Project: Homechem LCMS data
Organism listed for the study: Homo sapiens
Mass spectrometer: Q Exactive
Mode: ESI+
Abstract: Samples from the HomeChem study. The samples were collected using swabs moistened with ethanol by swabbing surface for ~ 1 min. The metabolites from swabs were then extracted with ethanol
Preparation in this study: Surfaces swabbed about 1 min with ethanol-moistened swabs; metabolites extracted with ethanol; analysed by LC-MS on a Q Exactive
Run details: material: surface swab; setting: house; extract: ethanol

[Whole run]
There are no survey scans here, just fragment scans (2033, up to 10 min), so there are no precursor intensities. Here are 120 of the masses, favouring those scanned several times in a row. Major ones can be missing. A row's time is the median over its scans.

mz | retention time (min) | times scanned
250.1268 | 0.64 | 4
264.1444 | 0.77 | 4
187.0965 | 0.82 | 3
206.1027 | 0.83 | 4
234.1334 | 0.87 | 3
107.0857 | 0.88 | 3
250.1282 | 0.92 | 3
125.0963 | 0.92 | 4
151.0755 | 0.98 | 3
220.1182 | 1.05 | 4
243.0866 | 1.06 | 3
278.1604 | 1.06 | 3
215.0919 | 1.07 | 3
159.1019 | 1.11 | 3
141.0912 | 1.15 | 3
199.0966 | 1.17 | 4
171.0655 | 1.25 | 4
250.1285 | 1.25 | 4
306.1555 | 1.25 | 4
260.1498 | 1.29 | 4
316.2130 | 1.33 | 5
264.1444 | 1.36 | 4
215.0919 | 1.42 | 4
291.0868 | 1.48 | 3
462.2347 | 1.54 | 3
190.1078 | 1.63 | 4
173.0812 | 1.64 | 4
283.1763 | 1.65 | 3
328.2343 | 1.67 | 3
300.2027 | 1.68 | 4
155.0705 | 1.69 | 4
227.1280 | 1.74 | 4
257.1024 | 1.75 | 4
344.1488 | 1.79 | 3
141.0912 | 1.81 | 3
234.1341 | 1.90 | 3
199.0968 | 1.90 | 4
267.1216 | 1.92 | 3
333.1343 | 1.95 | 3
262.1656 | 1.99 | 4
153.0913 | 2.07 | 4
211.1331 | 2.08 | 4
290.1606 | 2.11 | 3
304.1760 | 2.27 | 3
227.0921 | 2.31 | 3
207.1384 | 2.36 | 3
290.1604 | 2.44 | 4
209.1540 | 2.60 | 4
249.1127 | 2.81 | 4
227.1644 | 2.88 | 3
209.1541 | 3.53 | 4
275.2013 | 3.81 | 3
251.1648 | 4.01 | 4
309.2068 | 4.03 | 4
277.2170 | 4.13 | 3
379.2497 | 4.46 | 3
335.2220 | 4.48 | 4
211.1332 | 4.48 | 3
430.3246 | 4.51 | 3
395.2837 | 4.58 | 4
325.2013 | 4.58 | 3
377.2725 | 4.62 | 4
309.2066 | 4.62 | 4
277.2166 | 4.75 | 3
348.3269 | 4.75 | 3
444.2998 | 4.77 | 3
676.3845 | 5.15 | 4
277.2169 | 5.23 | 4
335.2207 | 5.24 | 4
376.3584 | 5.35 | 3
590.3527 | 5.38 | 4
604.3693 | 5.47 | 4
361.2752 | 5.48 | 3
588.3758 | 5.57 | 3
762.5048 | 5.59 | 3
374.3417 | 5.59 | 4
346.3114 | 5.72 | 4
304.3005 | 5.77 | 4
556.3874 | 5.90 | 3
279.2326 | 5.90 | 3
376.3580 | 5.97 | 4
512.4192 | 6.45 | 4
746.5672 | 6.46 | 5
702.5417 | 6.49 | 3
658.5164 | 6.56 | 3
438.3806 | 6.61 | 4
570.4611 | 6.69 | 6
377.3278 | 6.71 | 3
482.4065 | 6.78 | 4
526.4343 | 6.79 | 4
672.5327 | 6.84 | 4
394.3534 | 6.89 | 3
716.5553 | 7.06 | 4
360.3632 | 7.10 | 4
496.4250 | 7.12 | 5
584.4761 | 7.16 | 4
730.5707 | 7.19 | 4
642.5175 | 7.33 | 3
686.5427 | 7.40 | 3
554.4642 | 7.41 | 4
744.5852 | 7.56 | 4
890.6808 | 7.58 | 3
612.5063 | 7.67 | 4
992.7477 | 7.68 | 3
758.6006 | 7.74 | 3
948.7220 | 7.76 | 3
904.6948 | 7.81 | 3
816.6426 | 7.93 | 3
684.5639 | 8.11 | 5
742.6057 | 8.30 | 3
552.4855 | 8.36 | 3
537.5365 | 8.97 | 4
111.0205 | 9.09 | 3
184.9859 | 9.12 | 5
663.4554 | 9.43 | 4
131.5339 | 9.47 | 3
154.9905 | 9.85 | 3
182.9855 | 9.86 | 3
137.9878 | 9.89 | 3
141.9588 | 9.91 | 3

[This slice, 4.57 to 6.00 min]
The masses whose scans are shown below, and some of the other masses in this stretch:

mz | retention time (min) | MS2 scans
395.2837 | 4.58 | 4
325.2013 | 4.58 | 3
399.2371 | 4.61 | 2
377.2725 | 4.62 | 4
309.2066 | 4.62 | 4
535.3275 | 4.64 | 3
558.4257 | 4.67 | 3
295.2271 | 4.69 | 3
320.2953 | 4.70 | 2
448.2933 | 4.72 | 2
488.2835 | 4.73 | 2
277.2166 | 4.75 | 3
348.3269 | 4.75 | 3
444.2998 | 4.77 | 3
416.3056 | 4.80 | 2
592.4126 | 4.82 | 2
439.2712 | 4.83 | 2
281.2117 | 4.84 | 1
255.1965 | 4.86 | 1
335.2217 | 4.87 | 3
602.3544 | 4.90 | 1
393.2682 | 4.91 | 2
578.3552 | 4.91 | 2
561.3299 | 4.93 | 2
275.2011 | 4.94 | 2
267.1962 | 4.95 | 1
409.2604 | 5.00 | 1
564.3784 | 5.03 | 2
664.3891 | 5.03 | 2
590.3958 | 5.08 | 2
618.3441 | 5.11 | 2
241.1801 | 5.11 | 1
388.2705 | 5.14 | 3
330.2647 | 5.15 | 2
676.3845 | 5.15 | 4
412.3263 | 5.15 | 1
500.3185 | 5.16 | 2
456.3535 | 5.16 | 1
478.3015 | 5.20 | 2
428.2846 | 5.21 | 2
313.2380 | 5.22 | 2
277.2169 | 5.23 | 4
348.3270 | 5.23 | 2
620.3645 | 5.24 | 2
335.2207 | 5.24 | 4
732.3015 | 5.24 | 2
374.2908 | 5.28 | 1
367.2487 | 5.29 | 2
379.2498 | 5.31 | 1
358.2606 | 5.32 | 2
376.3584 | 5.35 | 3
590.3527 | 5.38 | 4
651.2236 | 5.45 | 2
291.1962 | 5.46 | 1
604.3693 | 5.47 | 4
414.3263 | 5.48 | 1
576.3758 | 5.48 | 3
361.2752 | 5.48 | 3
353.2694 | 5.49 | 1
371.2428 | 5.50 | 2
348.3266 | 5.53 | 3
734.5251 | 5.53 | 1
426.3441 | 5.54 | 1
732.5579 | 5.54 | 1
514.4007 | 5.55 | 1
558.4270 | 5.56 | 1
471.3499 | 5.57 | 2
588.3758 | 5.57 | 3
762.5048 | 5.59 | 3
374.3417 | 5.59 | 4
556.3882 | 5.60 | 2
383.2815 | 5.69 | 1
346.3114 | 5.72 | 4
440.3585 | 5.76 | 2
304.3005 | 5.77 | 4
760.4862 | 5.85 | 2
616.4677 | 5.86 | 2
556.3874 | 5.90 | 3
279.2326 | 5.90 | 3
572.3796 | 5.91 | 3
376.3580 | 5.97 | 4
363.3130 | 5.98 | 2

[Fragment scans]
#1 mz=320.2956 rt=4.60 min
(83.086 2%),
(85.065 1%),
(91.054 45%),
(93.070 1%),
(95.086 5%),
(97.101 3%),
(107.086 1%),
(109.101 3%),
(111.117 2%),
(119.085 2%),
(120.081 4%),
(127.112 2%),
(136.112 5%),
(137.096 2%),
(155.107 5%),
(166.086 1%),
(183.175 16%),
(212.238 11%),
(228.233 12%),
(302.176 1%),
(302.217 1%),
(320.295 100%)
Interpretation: Ion formula C21H38NO+; adduct and structure open. Confidence 1.00. Likely class: Benzene and substituted derivatives.
Assigned peaks:
  m/z 83.086 C6H11+
  m/z 91.054 C7H7+
  m/z 95.086 C7H11+
  m/z 97.101 C7H13+
  m/z 109.101 C8H13+
  m/z 120.081 C8H10N+
  m/z 127.112 C8H15O+
  m/z 136.112 C9H14N+
  m/z 183.175 C12H23O+
  m/z 212.238 C14H30N+
  m/z 228.233 C14H30NO+ (C7H8 lost)
  m/z 320.295 C21H38NO+ (precursor)

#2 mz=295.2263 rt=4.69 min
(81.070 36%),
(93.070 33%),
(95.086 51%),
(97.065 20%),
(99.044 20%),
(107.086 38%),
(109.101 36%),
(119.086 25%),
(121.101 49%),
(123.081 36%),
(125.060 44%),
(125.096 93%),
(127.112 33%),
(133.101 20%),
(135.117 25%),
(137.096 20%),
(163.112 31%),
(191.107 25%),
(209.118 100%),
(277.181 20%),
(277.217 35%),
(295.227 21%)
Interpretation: Likely formula C18H30O3 ([M+H]+, ion C18H31O3+). Confidence 0.94.
Assigned peaks:
  m/z 81.070 C6H9+
  m/z 93.070 C7H9+
  m/z 95.086 C7H11+
  m/z 97.065 C6H9O+
  m/z 99.044 C5H7O2+
  m/z 107.086 C8H11+
  m/z 109.101 C8H13+
  m/z 119.086 C9H11+
  m/z 125.060 C7H9O2+
  m/z 125.096 C8H13O+
  m/z 127.112 C8H15O+
  m/z 133.101 C10H13+
  m/z 135.117 C10H15+
  m/z 137.096 C9H13O+
  m/z 163.112 C11H15O+
  m/z 209.118 C12H17O3+ (C6H14 lost)
  m/z 277.217 C18H29O2+ (H2O lost)
  m/z 295.227 C18H31O3+ (precursor)

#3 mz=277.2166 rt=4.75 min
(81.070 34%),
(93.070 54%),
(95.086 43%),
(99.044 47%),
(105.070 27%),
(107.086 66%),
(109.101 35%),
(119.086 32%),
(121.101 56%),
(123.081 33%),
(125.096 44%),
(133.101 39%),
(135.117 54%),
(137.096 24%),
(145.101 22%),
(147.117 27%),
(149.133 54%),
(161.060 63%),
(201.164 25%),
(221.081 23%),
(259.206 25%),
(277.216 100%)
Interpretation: Ion formula C18H29O2+; adduct and structure open. Confidence 1.00.
Assigned peaks:
  m/z 81.070 C6H9+
  m/z 93.070 C7H9+
  m/z 95.086 C7H11+
  m/z 99.044 C5H7O2+
  m/z 105.070 C8H9+
  m/z 107.086 C8H11+
  m/z 109.101 C8H13+
  m/z 119.086 C9H11+
  m/z 125.096 C8H13O+
  m/z 133.101 C10H13+
  m/z 135.117 C10H15+
  m/z 137.096 C9H13O+
  m/z 145.101 C11H13+
  m/z 147.117 C11H15+
  m/z 149.133 C11H17+
  m/z 201.164 C15H21+ (C3H8O2 lost)
  m/z 259.206 C18H27O+ (H2O lost)
  m/z 277.216 C18H29O2+ (precursor)

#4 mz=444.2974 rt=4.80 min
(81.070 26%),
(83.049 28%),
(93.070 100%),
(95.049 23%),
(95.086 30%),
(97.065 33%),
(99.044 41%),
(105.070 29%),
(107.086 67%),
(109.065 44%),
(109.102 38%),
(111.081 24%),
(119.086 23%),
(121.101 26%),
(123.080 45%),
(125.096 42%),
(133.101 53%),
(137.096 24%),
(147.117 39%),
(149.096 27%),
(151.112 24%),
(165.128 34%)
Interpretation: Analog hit: Bonactin | CCC(O)CC1CCC(C(C)C(=O)OC(C)CC2CCC(C(C)C(=O)O)O2)O1 | [M+NH4]+ | delta +26.0157 | +C2H2. That gives C23H38O7 ([M+NH4]+). Treat the relationship as a lead only.
Assigned peaks:
  m/z 81.070 C6H9+
  m/z 83.049 C5H7O+
  m/z 93.070 C7H9+
  m/z 95.049 C6H7O+
  m/z 95.086 C7H11+
  m/z 97.065 C6H9O+
  m/z 105.070 C8H9+
  m/z 107.086 C8H11+
  m/z 109.065 C7H9O+
  m/z 109.102 C8H13+
  m/z 111.081 C7H11O+
  m/z 119.086 C9H11+
  m/z 125.096 C8H13O+
  m/z 133.101 C10H13+
  m/z 137.096 C9H13O+
  m/z 147.117 C11H15+
  m/z 149.096 C10H13O+
  m/z 151.112 C10H15O+
  m/z 165.128 C11H17O+

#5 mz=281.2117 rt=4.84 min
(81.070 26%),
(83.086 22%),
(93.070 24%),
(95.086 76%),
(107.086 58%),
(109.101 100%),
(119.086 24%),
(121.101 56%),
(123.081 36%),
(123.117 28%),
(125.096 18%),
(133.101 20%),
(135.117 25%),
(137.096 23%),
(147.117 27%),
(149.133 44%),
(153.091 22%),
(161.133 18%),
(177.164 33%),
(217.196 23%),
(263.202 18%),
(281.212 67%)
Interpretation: Ion formula C17H29O3+; adduct and structure open. Confidence 0.99.
Assigned peaks:
  m/z 81.070 C6H9+
  m/z 83.086 C6H11+
  m/z 93.070 C7H9+
  m/z 95.086 C7H11+
  m/z 107.086 C8H11+
  m/z 109.101 C8H13+
  m/z 119.086 C9H11+
  m/z 123.117 C9H15+
  m/z 125.096 C8H13O+
  m/z 133.101 C10H13+
  m/z 135.117 C10H15+
  m/z 137.096 C9H13O+
  m/z 147.117 C11H15+
  m/z 149.133 C11H17+
  m/z 153.091 C9H13O2+
  m/z 161.133 C12H17+
  m/z 177.164 C13H21+
  m/z 217.196 C16H25+ (CH2O2 + H2O lost)
  m/z 263.202 C17H27O2+ (H2O lost)
  m/z 281.212 C17H29O3+ (precursor)

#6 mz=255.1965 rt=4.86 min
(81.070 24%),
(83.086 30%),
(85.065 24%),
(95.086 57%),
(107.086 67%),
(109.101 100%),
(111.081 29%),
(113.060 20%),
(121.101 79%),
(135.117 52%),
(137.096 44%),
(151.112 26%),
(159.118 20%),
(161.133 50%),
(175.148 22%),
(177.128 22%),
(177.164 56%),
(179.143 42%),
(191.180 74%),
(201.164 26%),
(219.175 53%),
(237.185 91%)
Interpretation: Ion formula C15H27O3+; adduct and structure open. Confidence 1.00.
Assigned peaks:
  m/z 81.070 C6H9+
  m/z 83.086 C6H11+
  m/z 85.065 C5H9O+
  m/z 95.086 C7H11+
  m/z 107.086 C8H11+
  m/z 109.101 C8H13+
  m/z 111.081 C7H11O+
  m/z 113.060 C6H9O2+
  m/z 135.117 C10H15+
  m/z 137.096 C9H13O+
  m/z 151.112 C10H15O+
  m/z 159.118 C12H15+
  m/z 161.133 C12H17+
  m/z 175.148 C13H19+
  m/z 177.128 C12H17O+
  m/z 177.164 C13H21+ (C2H6O3 lost)
  m/z 179.143 C12H19O+ (C3H8O2 lost)
  m/z 191.180 C14H23+ (CH2O2 + H2O lost)
  m/z 201.164 C15H21+ (3 H2O lost)
  m/z 219.175 C15H23O+ (2 H2O lost)
  m/z 237.185 C15H25O2+ (H2O lost)

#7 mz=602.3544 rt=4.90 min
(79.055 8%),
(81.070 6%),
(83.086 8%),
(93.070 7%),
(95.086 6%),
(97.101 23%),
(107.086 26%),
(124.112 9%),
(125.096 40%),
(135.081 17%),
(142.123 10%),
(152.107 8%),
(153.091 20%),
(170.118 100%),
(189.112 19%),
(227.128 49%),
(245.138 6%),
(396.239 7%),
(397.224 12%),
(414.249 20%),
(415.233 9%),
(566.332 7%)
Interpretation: Ion formula probably C30H52NO11+. Confidence 0.67.
Assigned peaks:
  m/z 79.055 C6H7+
  m/z 81.070 C6H9+
  m/z 83.086 C6H11+
  m/z 93.070 C7H9+
  m/z 95.086 C7H11+
  m/z 97.101 C7H13+
  m/z 107.086 C8H11+
  m/z 124.112 C8H14N+
  m/z 125.096 C8H13O+
  m/z 135.081 C9H11O+
  m/z 142.123 C8H16NO+
  m/z 152.107 C9H14NO+
  m/z 153.091 C9H13O2+
  m/z 170.118 C9H16NO2+
  m/z 189.112 C9H17O4+
  m/z 227.128 C12H19O4+
  m/z 245.138 C12H21O5+
  m/z 396.239 C21H34NO6+
  m/z 397.224 C21H33O7+
  m/z 414.249 C21H36NO7+
  m/z 415.233 C21H35O8+
  m/z 566.332 C30H48NO9+ (2 H2O lost)

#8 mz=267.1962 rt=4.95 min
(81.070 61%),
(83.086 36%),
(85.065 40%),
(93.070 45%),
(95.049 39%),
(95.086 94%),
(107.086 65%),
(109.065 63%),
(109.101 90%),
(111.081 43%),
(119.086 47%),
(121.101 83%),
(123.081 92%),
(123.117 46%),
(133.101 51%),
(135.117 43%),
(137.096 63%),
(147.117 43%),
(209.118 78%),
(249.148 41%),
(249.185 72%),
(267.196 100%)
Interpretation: Ion formula C16H27O3+; adduct and structure open. Confidence 0.97.
Assigned peaks:
  m/z 81.070 C6H9+
  m/z 83.086 C6H11+
  m/z 85.065 C5H9O+
  m/z 93.070 C7H9+
  m/z 95.049 C6H7O+
  m/z 95.086 C7H11+
  m/z 107.086 C8H11+
  m/z 109.065 C7H9O+
  m/z 109.101 C8H13+
  m/z 111.081 C7H11O+
  m/z 119.086 C9H11+
  m/z 123.117 C9H15+
  m/z 133.101 C10H13+
  m/z 135.117 C10H15+
  m/z 137.096 C9H13O+
  m/z 147.117 C11H15+
  m/z 209.118 C12H17O3+ (C4H10 lost)
  m/z 249.185 C16H25O2+ (H2O lost)
  m/z 267.196 C16H27O3+ (precursor)

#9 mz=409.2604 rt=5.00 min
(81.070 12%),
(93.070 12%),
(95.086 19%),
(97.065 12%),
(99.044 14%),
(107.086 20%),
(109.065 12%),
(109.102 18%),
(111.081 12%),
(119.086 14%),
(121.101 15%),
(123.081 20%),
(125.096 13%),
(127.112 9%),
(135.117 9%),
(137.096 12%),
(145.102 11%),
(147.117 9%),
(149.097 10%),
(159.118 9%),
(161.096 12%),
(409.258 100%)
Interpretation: Ion formula C23H37O6+; adduct and structure open. Confidence 0.99.
Assigned peaks:
  m/z 81.070 C6H9+
  m/z 93.070 C7H9+
  m/z 95.086 C7H11+
  m/z 97.065 C6H9O+
  m/z 99.044 C5H7O2+
  m/z 107.086 C8H11+
  m/z 109.065 C7H9O+
  m/z 109.102 C8H13+
  m/z 111.081 C7H11O+
  m/z 119.086 C9H11+
  m/z 125.096 C8H13O+
  m/z 127.112 C8H15O+
  m/z 135.117 C10H15+
  m/z 137.096 C9H13O+
  m/z 145.102 C11H13+
  m/z 147.117 C11H15+
  m/z 149.097 C10H13O+
  m/z 159.118 C12H15+
  m/z 161.096 C11H13O+
  m/z 409.258 C23H37O6+ (precursor)

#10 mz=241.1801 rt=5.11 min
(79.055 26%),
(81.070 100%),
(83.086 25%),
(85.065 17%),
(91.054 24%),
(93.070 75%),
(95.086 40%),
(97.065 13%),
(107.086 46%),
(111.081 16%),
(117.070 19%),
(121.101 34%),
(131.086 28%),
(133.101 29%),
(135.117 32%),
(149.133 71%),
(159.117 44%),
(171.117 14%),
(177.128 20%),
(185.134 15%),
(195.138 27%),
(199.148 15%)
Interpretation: Ion formula C14H25O3+; adduct and structure open. Confidence 0.98.
Assigned peaks:
  m/z 79.055 C6H7+
  m/z 81.070 C6H9+
  m/z 83.086 C6H11+
  m/z 85.065 C5H9O+
  m/z 91.054 C7H7+
  m/z 93.070 C7H9+
  m/z 95.086 C7H11+
  m/z 97.065 C6H9O+
  m/z 107.086 C8H11+
  m/z 111.081 C7H11O+
  m/z 117.070 C9H9+
  m/z 131.086 C10H11+
  m/z 135.117 C10H15+
  m/z 149.133 C11H17+ (C3H8O3 lost)
  m/z 159.117 C12H15+
  m/z 171.117 C13H15+
  m/z 177.128 C12H17O+
  m/z 195.138 C12H19O2+ (C2H6O lost)

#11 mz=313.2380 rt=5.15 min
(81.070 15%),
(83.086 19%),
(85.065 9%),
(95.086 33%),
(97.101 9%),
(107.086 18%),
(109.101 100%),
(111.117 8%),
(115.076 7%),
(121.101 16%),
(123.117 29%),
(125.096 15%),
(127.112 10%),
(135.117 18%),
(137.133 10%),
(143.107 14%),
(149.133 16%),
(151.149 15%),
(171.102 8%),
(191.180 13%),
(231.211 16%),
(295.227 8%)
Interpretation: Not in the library, but it fragments like Nephrosteranic acid (CCCCCCCCCCCC1OC(=O)C(C)C1C(=O)O) offset by +14.0157 = +CH2. So [M+H]+ of C18H32O4. The formula is firmer than the structure.
Assigned peaks:
  m/z 81.070 C6H9+
  m/z 83.086 C6H11+
  m/z 95.086 C7H11+
  m/z 97.101 C7H13+
  m/z 107.086 C8H11+
  m/z 109.101 C8H13+
  m/z 111.117 C8H15+
  m/z 123.117 C9H15+
  m/z 125.096 C8H13O+
  m/z 135.117 C10H15+
  m/z 137.133 C10H17+
  m/z 149.133 C11H17+
  m/z 151.149 C11H19+
  m/z 191.180 C14H23+
  m/z 231.211 C17H27+
  m/z 295.227 C18H31O3+ (H2O lost)

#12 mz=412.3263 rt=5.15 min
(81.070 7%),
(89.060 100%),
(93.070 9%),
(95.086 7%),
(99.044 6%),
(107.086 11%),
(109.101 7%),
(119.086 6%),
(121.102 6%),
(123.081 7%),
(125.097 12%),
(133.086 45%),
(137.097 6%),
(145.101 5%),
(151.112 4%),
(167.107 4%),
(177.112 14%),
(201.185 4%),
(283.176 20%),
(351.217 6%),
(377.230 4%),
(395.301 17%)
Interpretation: Likely formula C20H42O7 ([M+NH4]+, ion C20H46NO7+). Confidence 0.95. Likely class: Organooxygen compounds.
Candidates for C20H42O7 [M+NH4]+, with the chance of each:
  CCCCCCCCOCCOCCOCCOCCOCCOCCO (38%)
  CCCCC(CC)COCCOCCOCCOCCOCCOCCO (4%)
  other (58%)
Assigned peaks:
  m/z 81.070 C6H9+
  m/z 89.060 C4H9O2+
  m/z 93.070 C7H9+
  m/z 95.086 C7H11+
  m/z 99.044 C5H7O2+
  m/z 107.086 C8H11+
  m/z 109.101 C8H13+
  m/z 119.086 C9H11+
  m/z 125.097 C8H13O+
  m/z 133.086 C6H13O3+
  m/z 137.097 C9H13O+
  m/z 145.101 C11H13+
  m/z 151.112 C10H15O+
  m/z 167.107 C10H15O2+
  m/z 177.112 C8H17O4+
  m/z 201.185 C12H25O2+
  m/z 283.176 C12H27O7+
  m/z 395.301 C20H43O7+ (NH3 lost)

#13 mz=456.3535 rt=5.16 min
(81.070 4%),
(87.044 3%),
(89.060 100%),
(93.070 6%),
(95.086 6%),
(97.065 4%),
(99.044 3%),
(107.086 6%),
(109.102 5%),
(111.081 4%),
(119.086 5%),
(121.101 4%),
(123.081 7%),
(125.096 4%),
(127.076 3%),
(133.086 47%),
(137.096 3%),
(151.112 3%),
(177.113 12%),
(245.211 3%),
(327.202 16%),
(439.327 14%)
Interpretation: Likely formula C22H46O8 ([M+NH4]+, ion C22H50NO8+). Confidence 0.94. Likely class: Organooxygen compounds.
Candidates for C22H46O8 [M+NH4]+, with the chance of each:
  CCCCCCCCOCCOCCOCCOCCOCCOCCOCCO (28%)
  CCCCC(CC)COCCOCCOCCOCCOCCOCCOCCO (3%)
  other (69%)
Assigned peaks:
  m/z 81.070 C6H9+
  m/z 89.060 C4H9O2+
  m/z 93.070 C7H9+
  m/z 95.086 C7H11+
  m/z 97.065 C6H9O+
  m/z 107.086 C8H11+
  m/z 109.102 C8H13+
  m/z 119.086 C9H11+
  m/z 125.096 C8H13O+
  m/z 133.086 C6H13O3+
  m/z 177.113 C8H17O4+
  m/z 327.202 C14H31O8+
  m/z 439.327 C22H47O8+ (NH3 lost)

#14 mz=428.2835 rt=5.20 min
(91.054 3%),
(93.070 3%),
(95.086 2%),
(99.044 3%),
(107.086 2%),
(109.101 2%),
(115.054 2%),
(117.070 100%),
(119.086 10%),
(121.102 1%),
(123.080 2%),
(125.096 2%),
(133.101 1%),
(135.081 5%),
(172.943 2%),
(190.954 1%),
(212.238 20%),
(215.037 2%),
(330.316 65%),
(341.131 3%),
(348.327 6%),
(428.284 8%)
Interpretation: Formula C23H41NO4S ([M+H]+), rings plus double bonds: 4. No structure assigned.
Assigned peaks:
  m/z 117.070 C9H9+
  m/z 119.086 C9H11+
  m/z 135.081 C9H11O+
  m/z 212.238 C14H30N+
  m/z 330.316 C23H40N+ (H2O4S lost)
  m/z 348.327 C23H42NO+ (SO3 lost)
  m/z 428.284 C23H42NO4S+ (precursor)

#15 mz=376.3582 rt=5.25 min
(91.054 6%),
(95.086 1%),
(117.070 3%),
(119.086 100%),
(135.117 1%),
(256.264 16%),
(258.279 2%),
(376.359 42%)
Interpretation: Likely formula C25H46NO ([M]+, ion C25H46NO+). Confidence 0.76. Likely class: Benzene and substituted derivatives.
Candidates for C25H46NO [M]+, with the chance of each:
  CCc1ccc(C[N+](C)(C)CCCCCCCCCCCCCCO)cc1 (in silico) (15%)
  other (85%)
Assigned peaks:
  m/z 91.054 C7H7+
  m/z 119.086 C9H11+
  m/z 256.264 C16H34NO+
  m/z 376.359 C25H46NO+ (precursor)

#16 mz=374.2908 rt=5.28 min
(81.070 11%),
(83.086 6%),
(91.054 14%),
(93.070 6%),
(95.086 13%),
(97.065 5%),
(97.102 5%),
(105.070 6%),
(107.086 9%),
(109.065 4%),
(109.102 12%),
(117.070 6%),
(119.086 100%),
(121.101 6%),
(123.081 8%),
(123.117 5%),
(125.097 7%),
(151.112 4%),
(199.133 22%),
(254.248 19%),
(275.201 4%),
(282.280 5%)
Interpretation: Ion formula probably C20H40NO5+. Confidence 0.72.
Assigned peaks:
  m/z 81.070 C6H9+
  m/z 83.086 C6H11+
  m/z 91.054 C7H7+
  m/z 93.070 C7H9+
  m/z 95.086 C7H11+
  m/z 97.065 C6H9O+
  m/z 97.102 C7H13+
  m/z 105.070 C8H9+
  m/z 107.086 C8H11+
  m/z 109.065 C7H9O+
  m/z 109.102 C8H13+
  m/z 117.070 C9H9+
  m/z 119.086 C9H11+
  m/z 123.117 C9H15+
  m/z 125.097 C8H13O+
  m/z 199.133 C11H19O3+
  m/z 254.248 C16H32NO+
  m/z 275.201 C18H27O2+
  m/z 282.280 C18H36NO+ (C2H4O4 lost)

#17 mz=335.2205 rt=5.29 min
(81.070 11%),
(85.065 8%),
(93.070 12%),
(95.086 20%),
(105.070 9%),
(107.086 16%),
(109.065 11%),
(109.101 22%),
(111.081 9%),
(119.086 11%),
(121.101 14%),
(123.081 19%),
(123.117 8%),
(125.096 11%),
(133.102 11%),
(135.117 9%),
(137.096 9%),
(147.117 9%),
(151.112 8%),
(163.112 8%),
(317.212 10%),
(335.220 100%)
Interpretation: Comes out with scan 11, and together they fit one molecule, C18H32O4, as [M+H]+ there and [M+Na]+ here. That would make the ion C18H32NaO4+.
Assigned peaks:
  m/z 81.070 C6H9+
  m/z 85.065 C5H9O+
  m/z 93.070 C7H9+
  m/z 95.086 C7H11+
  m/z 105.070 C8H9+
  m/z 107.086 C8H11+
  m/z 109.065 C7H9O+
  m/z 109.101 C8H13+
  m/z 111.081 C7H11O+
  m/z 119.086 C9H11+
  m/z 123.117 C9H15+
  m/z 125.096 C8H13O+
  m/z 133.102 C10H13+
  m/z 135.117 C10H15+
  m/z 137.096 C9H13O+
  m/z 147.117 C11H15+
  m/z 151.112 C10H15O+
  m/z 163.112 C11H15O+
  m/z 335.220 C18H32NaO4+ (precursor)

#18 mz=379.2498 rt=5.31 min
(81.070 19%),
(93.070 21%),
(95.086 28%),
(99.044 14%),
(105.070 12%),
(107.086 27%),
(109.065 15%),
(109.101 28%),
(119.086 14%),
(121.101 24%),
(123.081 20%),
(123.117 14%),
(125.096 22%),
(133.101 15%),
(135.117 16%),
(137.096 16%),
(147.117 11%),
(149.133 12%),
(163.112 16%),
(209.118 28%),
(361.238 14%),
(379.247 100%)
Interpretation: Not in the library, but it fragments like 6-Oxocativic acid (CC1=CC(=O)C2C(C)(C)CCCC2(C)C1CCC(C)CC(=O)O) offset by +58.0055 = +C2H2O2. That gives C22H34O5 ([M+H]+). Treat the relationship as a lead only.
Assigned peaks:
  m/z 81.070 C6H9+
  m/z 93.070 C7H9+
  m/z 95.086 C7H11+
  m/z 105.070 C8H9+
  m/z 107.086 C8H11+
  m/z 109.065 C7H9O+
  m/z 109.101 C8H13+
  m/z 119.086 C9H11+
  m/z 123.117 C9H15+
  m/z 133.101 C10H13+
  m/z 135.117 C10H15+
  m/z 137.096 C9H13O+
  m/z 147.117 C11H15+
  m/z 149.133 C11H17+
  m/z 163.112 C11H15O+
  m/z 209.118 C12H17O3+
  m/z 361.238 C22H33O4+ (H2O lost)
  m/z 379.247 C22H35O5+ (precursor)

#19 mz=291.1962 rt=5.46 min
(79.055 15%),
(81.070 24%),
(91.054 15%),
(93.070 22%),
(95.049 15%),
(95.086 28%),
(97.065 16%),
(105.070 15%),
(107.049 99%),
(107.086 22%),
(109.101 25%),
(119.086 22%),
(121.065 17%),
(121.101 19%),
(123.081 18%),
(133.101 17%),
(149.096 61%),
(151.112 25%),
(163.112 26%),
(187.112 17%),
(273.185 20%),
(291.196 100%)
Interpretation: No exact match. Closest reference: FA 18:4 ([M+H]+ 277.2162), shifted by +13.9793 (+O -H2). Ion C18H27O3+, neutral C18H26O3. The formula is firmer than the structure.
Assigned peaks:
  m/z 79.055 C6H7+
  m/z 81.070 C6H9+
  m/z 91.054 C7H7+
  m/z 93.070 C7H9+
  m/z 95.049 C6H7O+
  m/z 95.086 C7H11+
  m/z 97.065 C6H9O+
  m/z 105.070 C8H9+
  m/z 107.049 C7H7O+
  m/z 107.086 C8H11+
  m/z 109.101 C8H13+
  m/z 119.086 C9H11+
  m/z 121.065 C8H9O+
  m/z 133.101 C10H13+
  m/z 149.096 C10H13O+
  m/z 151.112 C10H15O+
  m/z 163.112 C11H15O+
  m/z 187.112 C13H15O+
  m/z 273.185 C18H25O2+ (H2O lost)
  m/z 291.196 C18H27O3+ (precursor)

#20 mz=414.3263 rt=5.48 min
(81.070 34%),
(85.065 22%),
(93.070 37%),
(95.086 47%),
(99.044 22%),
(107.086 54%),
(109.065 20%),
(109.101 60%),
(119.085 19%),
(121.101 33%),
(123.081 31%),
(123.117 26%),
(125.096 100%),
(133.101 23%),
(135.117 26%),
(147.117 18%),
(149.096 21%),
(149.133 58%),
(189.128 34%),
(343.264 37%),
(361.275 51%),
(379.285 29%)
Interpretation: Low-mass fragments fit 149.133 C11H17+, 149.096 C10H13O+, 147.117 C11H15+, 135.117 C10H15+, 133.101 C10H13+, 125.096 C8H13O+, 123.117 C9H15+, 119.085 C9H11+, 109.101 C8H13+, 109.065 C7H9O+, 107.086 C8H11+, 99.044 C5H7O2+, 95.086 C7H11+, 93.070 C7H9+, 85.065 C5H9O+, 81.070 C6H9+.

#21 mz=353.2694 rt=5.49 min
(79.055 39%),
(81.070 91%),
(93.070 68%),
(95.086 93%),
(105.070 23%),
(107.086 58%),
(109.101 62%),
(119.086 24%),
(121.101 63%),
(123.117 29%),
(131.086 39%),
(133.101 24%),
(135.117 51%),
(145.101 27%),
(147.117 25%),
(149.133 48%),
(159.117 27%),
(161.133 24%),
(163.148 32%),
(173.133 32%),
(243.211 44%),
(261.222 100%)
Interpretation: Tentatively the lipid MG 18:3 (C21H36O4, [M+H]+). Confidence 0.57.
Assigned peaks:
  m/z 79.055 C6H7+
  m/z 81.070 C6H9+
  m/z 93.070 C7H9+
  m/z 95.086 C7H11+
  m/z 105.070 C8H9+
  m/z 107.086 C8H11+
  m/z 109.101 C8H13+
  m/z 119.086 C9H11+
  m/z 123.117 C9H15+
  m/z 131.086 C10H11+
  m/z 133.101 C10H13+
  m/z 135.117 C10H15+
  m/z 145.101 C11H13+
  m/z 147.117 C11H15+
  m/z 149.133 C11H17+
  m/z 159.117 C12H15+
  m/z 161.133 C12H17+
  m/z 163.148 C12H19+
  m/z 173.133 C13H17+
  m/z 243.211 C18H27+
  m/z 261.222 C18H29O+ (C3H8O3 lost)

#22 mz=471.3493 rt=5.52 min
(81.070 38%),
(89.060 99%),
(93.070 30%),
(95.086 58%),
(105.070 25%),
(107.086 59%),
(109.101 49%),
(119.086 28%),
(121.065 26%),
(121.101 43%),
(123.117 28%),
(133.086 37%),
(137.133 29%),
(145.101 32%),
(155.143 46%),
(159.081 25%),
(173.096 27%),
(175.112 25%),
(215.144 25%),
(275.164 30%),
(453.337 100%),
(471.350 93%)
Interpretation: Likely formula C30H46O4 ([M+H]+, ion C30H47O4+). Confidence 0.88.
Assigned peaks:
  m/z 81.070 C6H9+
  m/z 93.070 C7H9+
  m/z 95.086 C7H11+
  m/z 105.070 C8H9+
  m/z 107.086 C8H11+
  m/z 109.101 C8H13+
  m/z 119.086 C9H11+
  m/z 121.065 C8H9O+
  m/z 123.117 C9H15+
  m/z 137.133 C10H17+
  m/z 145.101 C11H13+
  m/z 155.143 C10H19O+
  m/z 159.081 C11H11O+
  m/z 173.096 C12H13O+
  m/z 175.112 C12H15O+
  m/z 215.144 C15H19O+
  m/z 275.164 C17H23O3+
  m/z 453.337 C30H45O3+ (H2O lost)
  m/z 471.350 C30H47O4+ (precursor)

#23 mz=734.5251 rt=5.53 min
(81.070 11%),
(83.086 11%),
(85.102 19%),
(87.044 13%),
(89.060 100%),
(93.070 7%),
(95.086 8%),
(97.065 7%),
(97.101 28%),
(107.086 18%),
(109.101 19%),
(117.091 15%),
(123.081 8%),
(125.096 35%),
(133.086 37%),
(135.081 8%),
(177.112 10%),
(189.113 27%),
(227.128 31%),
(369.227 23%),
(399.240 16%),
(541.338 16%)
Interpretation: Ion formula probably C35H76NO14+. This scan alone may not settle the call. Confidence 0.73.
Candidates for C35H72O14 [M+NH4]+, with the chance of each:
  CCCCCCCCCOCCOCCOCCOCCOCCOCCOCCOCCOCCOCCOCCOCCOCCO (30%)
  other (70%)
Assigned peaks:
  m/z 81.070 C6H9+
  m/z 83.086 C6H11+
  m/z 85.102 C6H13+
  m/z 87.044 C4H7O2+
  m/z 89.060 C4H9O2+
  m/z 93.070 C7H9+
  m/z 95.086 C7H11+
  m/z 97.065 C6H9O+
  m/z 97.101 C7H13+
  m/z 107.086 C8H11+
  m/z 109.101 C8H13+
  m/z 117.091 C6H13O2+
  m/z 125.096 C8H13O+
  m/z 133.086 C6H13O3+
  m/z 135.081 C9H11O+
  m/z 177.112 C8H17O4+
  m/z 189.113 C9H17O4+
  m/z 227.128 C12H19O4+
  m/z 369.227 C20H33O6+
  m/z 399.240 C21H35O7+

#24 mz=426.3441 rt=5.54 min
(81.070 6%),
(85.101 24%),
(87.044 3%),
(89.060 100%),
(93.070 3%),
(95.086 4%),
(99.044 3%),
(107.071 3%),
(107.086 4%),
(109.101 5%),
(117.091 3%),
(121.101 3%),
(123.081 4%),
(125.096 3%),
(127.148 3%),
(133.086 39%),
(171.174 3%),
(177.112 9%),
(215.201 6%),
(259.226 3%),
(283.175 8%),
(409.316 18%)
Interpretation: Likely formula C21H44O7 ([M+NH4]+, ion C21H48NO7+). Confidence 0.99. Likely class: Organooxygen compounds.
Candidates for C21H44O7 [M+NH4]+, with the chance of each:
  CCCCCCCCCOCCOCCOCCOCCOCCOCCO (49%)
  other (51%)
Assigned peaks:
  m/z 81.070 C6H9+
  m/z 85.101 C6H13+
  m/z 89.060 C4H9O2+
  m/z 95.086 C7H11+
  m/z 109.101 C8H13+
  m/z 133.086 C6H13O3+
  m/z 177.112 C8H17O4+
  m/z 215.201 C13H27O2+
  m/z 283.175 C12H27O7+
  m/z 409.316 C21H45O7+ (NH3 lost)

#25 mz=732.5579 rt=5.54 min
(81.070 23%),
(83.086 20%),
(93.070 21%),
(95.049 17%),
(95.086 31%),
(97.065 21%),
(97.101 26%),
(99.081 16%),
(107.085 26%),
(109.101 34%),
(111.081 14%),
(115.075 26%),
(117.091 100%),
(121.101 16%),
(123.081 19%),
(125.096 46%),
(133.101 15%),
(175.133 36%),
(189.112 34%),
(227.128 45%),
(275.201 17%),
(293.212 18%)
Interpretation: Formula candidates: C47H74NO5+, score 0.67; C40H79NO8P+, score 0.12. Assuming C47H74NO5+: fragments: 293.212 C18H29O3+, 275.201 C18H27O2+, 227.128 C12H19O4+, 189.112 C9H17O4+, 175.133 C9H19O3+, 133.101 C10H13+, 125.096 C8H13O+, 117.091 C6H13O2+, 115.075 C6H11O2+, 111.081 C7H11O+, 109.101 C8H13+, 107.085 C8H11+, 99.081 C6H11O+, 97.101 C7H13+, 97.065 C6H9O+, 95.086 C7H11+, 95.049 C6H7O+, 93.070 C7H9+, 83.086 C6H11+, 81.070 C6H9+.

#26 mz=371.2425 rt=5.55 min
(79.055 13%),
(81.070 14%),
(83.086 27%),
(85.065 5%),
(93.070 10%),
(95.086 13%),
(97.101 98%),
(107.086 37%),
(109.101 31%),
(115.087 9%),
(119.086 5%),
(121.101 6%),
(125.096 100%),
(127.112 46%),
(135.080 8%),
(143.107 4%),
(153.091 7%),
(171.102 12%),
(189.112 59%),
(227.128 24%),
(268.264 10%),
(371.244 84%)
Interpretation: Likely formula C20H34O6 ([M+H]+, ion C20H35O6+). Confidence 0.81.
Assigned peaks:
  m/z 79.055 C6H7+
  m/z 81.070 C6H9+
  m/z 83.086 C6H11+
  m/z 85.065 C5H9O+
  m/z 93.070 C7H9+
  m/z 95.086 C7H11+
  m/z 97.101 C7H13+
  m/z 107.086 C8H11+
  m/z 109.101 C8H13+
  m/z 119.086 C9H11+
  m/z 125.096 C8H13O+
  m/z 127.112 C8H15O+
  m/z 135.080 C9H11O+
  m/z 143.107 C8H15O2+
  m/z 153.091 C9H13O2+
  m/z 171.102 C9H15O3+
  m/z 189.112 C9H17O4+
  m/z 227.128 C12H19O4+
  m/z 371.244 C20H35O6+ (precursor)

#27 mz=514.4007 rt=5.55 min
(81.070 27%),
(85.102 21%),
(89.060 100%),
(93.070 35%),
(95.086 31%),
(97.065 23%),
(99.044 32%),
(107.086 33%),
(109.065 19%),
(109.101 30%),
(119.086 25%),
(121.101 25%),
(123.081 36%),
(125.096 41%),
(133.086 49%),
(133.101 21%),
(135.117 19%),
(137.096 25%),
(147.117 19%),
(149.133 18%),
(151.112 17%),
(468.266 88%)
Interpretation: Low-mass fragments fit 151.112 C10H15O+, 149.133 C11H17+, 147.117 C11H15+, 137.096 C9H13O+, 135.117 C10H15+, 133.101 C10H13+, 133.086 C6H13O3+, 125.096 C8H13O+, 119.086 C9H11+, 109.101 C8H13+, 109.065 C7H9O+, 107.086 C8H11+, 99.044 C5H7O2+, 97.065 C6H9O+, 95.086 C7H11+, 93.070 C7H9+, 89.060 C4H9O2+, 85.102 C6H13+, 81.070 C6H9+. Commonly read as 133.086 (polyethylene glycol unit), 89.060 (polyethylene glycol unit), though other structures fit.

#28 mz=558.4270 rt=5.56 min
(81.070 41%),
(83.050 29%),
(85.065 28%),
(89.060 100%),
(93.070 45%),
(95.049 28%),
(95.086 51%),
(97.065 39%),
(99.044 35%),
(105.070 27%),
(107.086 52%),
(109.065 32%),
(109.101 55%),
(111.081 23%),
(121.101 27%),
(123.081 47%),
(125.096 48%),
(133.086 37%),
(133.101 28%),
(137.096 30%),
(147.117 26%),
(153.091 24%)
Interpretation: Low-mass fragments fit 147.117 C11H15+, 137.096 C9H13O+, 133.101 C10H13+, 133.086 C6H13O3+, 125.096 C8H13O+, 111.081 C7H11O+, 109.101 C8H13+, 109.065 C7H9O+, 107.086 C8H11+, 105.070 C8H9+, 99.044 C5H7O2+, 97.065 C6H9O+, 95.086 C7H11+, 95.049 C6H7O+, 93.070 C7H9+, 89.060 C4H9O2+, 85.065 C5H9O+, 83.050 C5H7O+, 81.070 C6H9+. Commonly read as 133.086 (polyethylene glycol unit), 89.060 (polyethylene glycol unit), though other structures fit.

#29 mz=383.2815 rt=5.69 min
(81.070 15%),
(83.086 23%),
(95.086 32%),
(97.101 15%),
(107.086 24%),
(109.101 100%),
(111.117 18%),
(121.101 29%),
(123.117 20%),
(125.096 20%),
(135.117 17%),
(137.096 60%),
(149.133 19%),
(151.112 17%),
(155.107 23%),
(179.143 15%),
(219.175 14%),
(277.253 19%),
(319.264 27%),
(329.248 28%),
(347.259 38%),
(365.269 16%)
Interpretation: Likely formula C22H38O5 ([M+H]+, ion C22H39O5+). Confidence 0.88.
Assigned peaks:
  m/z 81.070 C6H9+
  m/z 83.086 C6H11+
  m/z 95.086 C7H11+
  m/z 97.101 C7H13+
  m/z 107.086 C8H11+
  m/z 109.101 C8H13+
  m/z 111.117 C8H15+
  m/z 123.117 C9H15+
  m/z 125.096 C8H13O+
  m/z 135.117 C10H15+
  m/z 137.096 C9H13O+
  m/z 149.133 C11H17+
  m/z 151.112 C10H15O+
  m/z 155.107 C9H15O2+
  m/z 179.143 C12H19O+
  m/z 219.175 C15H23O+
  m/z 277.253 C19H33O+
  m/z 319.264 C21H35O2+ (CH2O2 + H2O lost)
  m/z 329.248 C22H33O2+ (3 H2O lost)
  m/z 347.259 C22H35O3+ (2 H2O lost)
  m/z 365.269 C22H37O4+ (H2O lost)

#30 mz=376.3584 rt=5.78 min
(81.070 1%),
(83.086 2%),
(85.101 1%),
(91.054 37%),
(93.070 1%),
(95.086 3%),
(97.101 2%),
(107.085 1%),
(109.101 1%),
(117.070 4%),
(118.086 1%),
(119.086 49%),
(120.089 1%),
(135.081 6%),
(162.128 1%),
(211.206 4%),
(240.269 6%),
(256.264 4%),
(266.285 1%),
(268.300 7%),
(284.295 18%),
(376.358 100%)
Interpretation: Ion formula C25H46NO+; adduct and structure open. Confidence 0.92. Likely class: Benzene and substituted derivatives.
Assigned peaks:
  m/z 91.054 C7H7+
  m/z 95.086 C7H11+
  m/z 117.070 C9H9+
  m/z 119.086 C9H11+
  m/z 135.081 C9H11O+
  m/z 211.206 C14H27O+
  m/z 240.269 C16H34N+
  m/z 256.264 C16H34NO+
  m/z 268.300 C18H38N+
  m/z 284.295 C18H38NO+ (C7H8 lost)
  m/z 376.358 C25H46NO+ (precursor)

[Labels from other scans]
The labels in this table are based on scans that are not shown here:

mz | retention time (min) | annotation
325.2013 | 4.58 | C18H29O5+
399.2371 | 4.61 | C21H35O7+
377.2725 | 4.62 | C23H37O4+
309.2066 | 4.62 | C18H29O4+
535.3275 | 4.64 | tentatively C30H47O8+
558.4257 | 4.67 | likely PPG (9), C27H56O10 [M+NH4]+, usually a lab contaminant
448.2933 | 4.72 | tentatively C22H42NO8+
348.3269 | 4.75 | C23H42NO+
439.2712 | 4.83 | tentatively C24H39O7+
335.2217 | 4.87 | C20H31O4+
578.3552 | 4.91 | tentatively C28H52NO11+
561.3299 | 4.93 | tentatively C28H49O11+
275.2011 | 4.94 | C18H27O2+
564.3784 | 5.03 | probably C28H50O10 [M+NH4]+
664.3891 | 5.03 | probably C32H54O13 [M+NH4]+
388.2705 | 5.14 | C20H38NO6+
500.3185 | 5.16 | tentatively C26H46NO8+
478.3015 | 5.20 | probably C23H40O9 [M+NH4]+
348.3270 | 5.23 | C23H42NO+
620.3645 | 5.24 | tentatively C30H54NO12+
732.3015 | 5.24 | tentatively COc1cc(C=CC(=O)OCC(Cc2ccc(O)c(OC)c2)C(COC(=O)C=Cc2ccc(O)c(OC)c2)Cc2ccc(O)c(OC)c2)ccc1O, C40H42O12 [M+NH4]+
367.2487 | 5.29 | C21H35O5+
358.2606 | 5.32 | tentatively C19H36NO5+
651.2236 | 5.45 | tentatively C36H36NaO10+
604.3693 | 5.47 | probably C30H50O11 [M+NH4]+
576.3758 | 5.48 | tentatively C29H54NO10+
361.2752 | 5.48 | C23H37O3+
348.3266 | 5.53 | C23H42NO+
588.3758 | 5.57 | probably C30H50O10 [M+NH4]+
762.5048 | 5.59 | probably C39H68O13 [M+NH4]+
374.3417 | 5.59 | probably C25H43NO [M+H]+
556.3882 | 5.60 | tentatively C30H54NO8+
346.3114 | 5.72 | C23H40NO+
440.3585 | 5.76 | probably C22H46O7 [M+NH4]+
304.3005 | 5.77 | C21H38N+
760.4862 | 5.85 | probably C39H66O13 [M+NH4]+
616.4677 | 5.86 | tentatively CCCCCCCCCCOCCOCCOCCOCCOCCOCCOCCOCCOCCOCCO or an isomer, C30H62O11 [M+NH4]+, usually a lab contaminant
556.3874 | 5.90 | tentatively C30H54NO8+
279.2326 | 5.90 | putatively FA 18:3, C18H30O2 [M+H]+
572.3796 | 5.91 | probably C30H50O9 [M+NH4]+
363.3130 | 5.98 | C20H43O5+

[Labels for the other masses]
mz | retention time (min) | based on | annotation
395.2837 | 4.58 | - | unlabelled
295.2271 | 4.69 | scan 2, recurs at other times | probably C18H30O3 [M+H]+ (perhaps background, or a peak's tail)
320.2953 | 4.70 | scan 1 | C21H38NO+
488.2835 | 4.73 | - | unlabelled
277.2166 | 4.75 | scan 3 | C18H29O2+
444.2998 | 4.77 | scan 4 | probably C23H38O7 [M+NH4]+
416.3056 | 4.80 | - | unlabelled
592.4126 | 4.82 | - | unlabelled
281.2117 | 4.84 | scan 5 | C17H29O3+
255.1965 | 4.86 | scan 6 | C15H27O3+
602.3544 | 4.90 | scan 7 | tentatively C30H52NO11+
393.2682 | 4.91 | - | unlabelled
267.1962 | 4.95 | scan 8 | C16H27O3+
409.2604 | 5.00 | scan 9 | C23H37O6+
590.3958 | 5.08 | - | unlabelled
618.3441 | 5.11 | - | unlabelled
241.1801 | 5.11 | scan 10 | C14H25O3+
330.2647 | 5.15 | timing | probably [M+NH4]+ of the molecule that gives 313.2380 (C18H32O4)
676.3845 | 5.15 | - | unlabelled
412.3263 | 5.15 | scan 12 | probably C20H42O7 [M+NH4]+
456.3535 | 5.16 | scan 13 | probably C22H46O8 [M+NH4]+
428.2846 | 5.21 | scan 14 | probably C23H41NO4S [M+H]+
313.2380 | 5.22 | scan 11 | probably C18H32O4 [M+H]+
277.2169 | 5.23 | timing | probably [M+H-2H2O]+ of the molecule that gives 313.2380 (C18H32O4)
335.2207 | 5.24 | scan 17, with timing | probably [M+Na]+ of the molecule that gives 313.2380 (C18H32O4)
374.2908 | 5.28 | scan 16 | tentatively C20H40NO5+
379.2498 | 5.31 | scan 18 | probably C22H34O5 [M+H]+
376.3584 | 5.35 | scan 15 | probably C25H46NO [M]+
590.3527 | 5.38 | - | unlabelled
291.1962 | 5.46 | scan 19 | probably C18H26O3 [M+H]+
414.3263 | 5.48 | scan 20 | unlabelled
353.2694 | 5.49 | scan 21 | tentatively MG 18:3, C21H36O4 [M+H]+
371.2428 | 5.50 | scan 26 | probably C20H34O6 [M+H]+
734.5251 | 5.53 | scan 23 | tentatively C35H76NO14+
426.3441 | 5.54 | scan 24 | probably C21H44O7 [M+NH4]+
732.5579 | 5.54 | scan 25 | unlabelled
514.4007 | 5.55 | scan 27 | unlabelled
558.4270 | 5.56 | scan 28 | unlabelled
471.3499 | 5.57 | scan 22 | probably C30H46O4 [M+H]+
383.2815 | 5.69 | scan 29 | probably C22H38O5 [M+H]+
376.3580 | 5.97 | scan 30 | C25H46NO+

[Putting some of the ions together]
- At 5.22 min, 4 masses probably come from one molecule, C18H32O4: 313.2380 [M+H]+, 335.2207 [M+Na]+, 330.2647 [M+NH4]+ and 277.2169 [M+H-2H2O]+.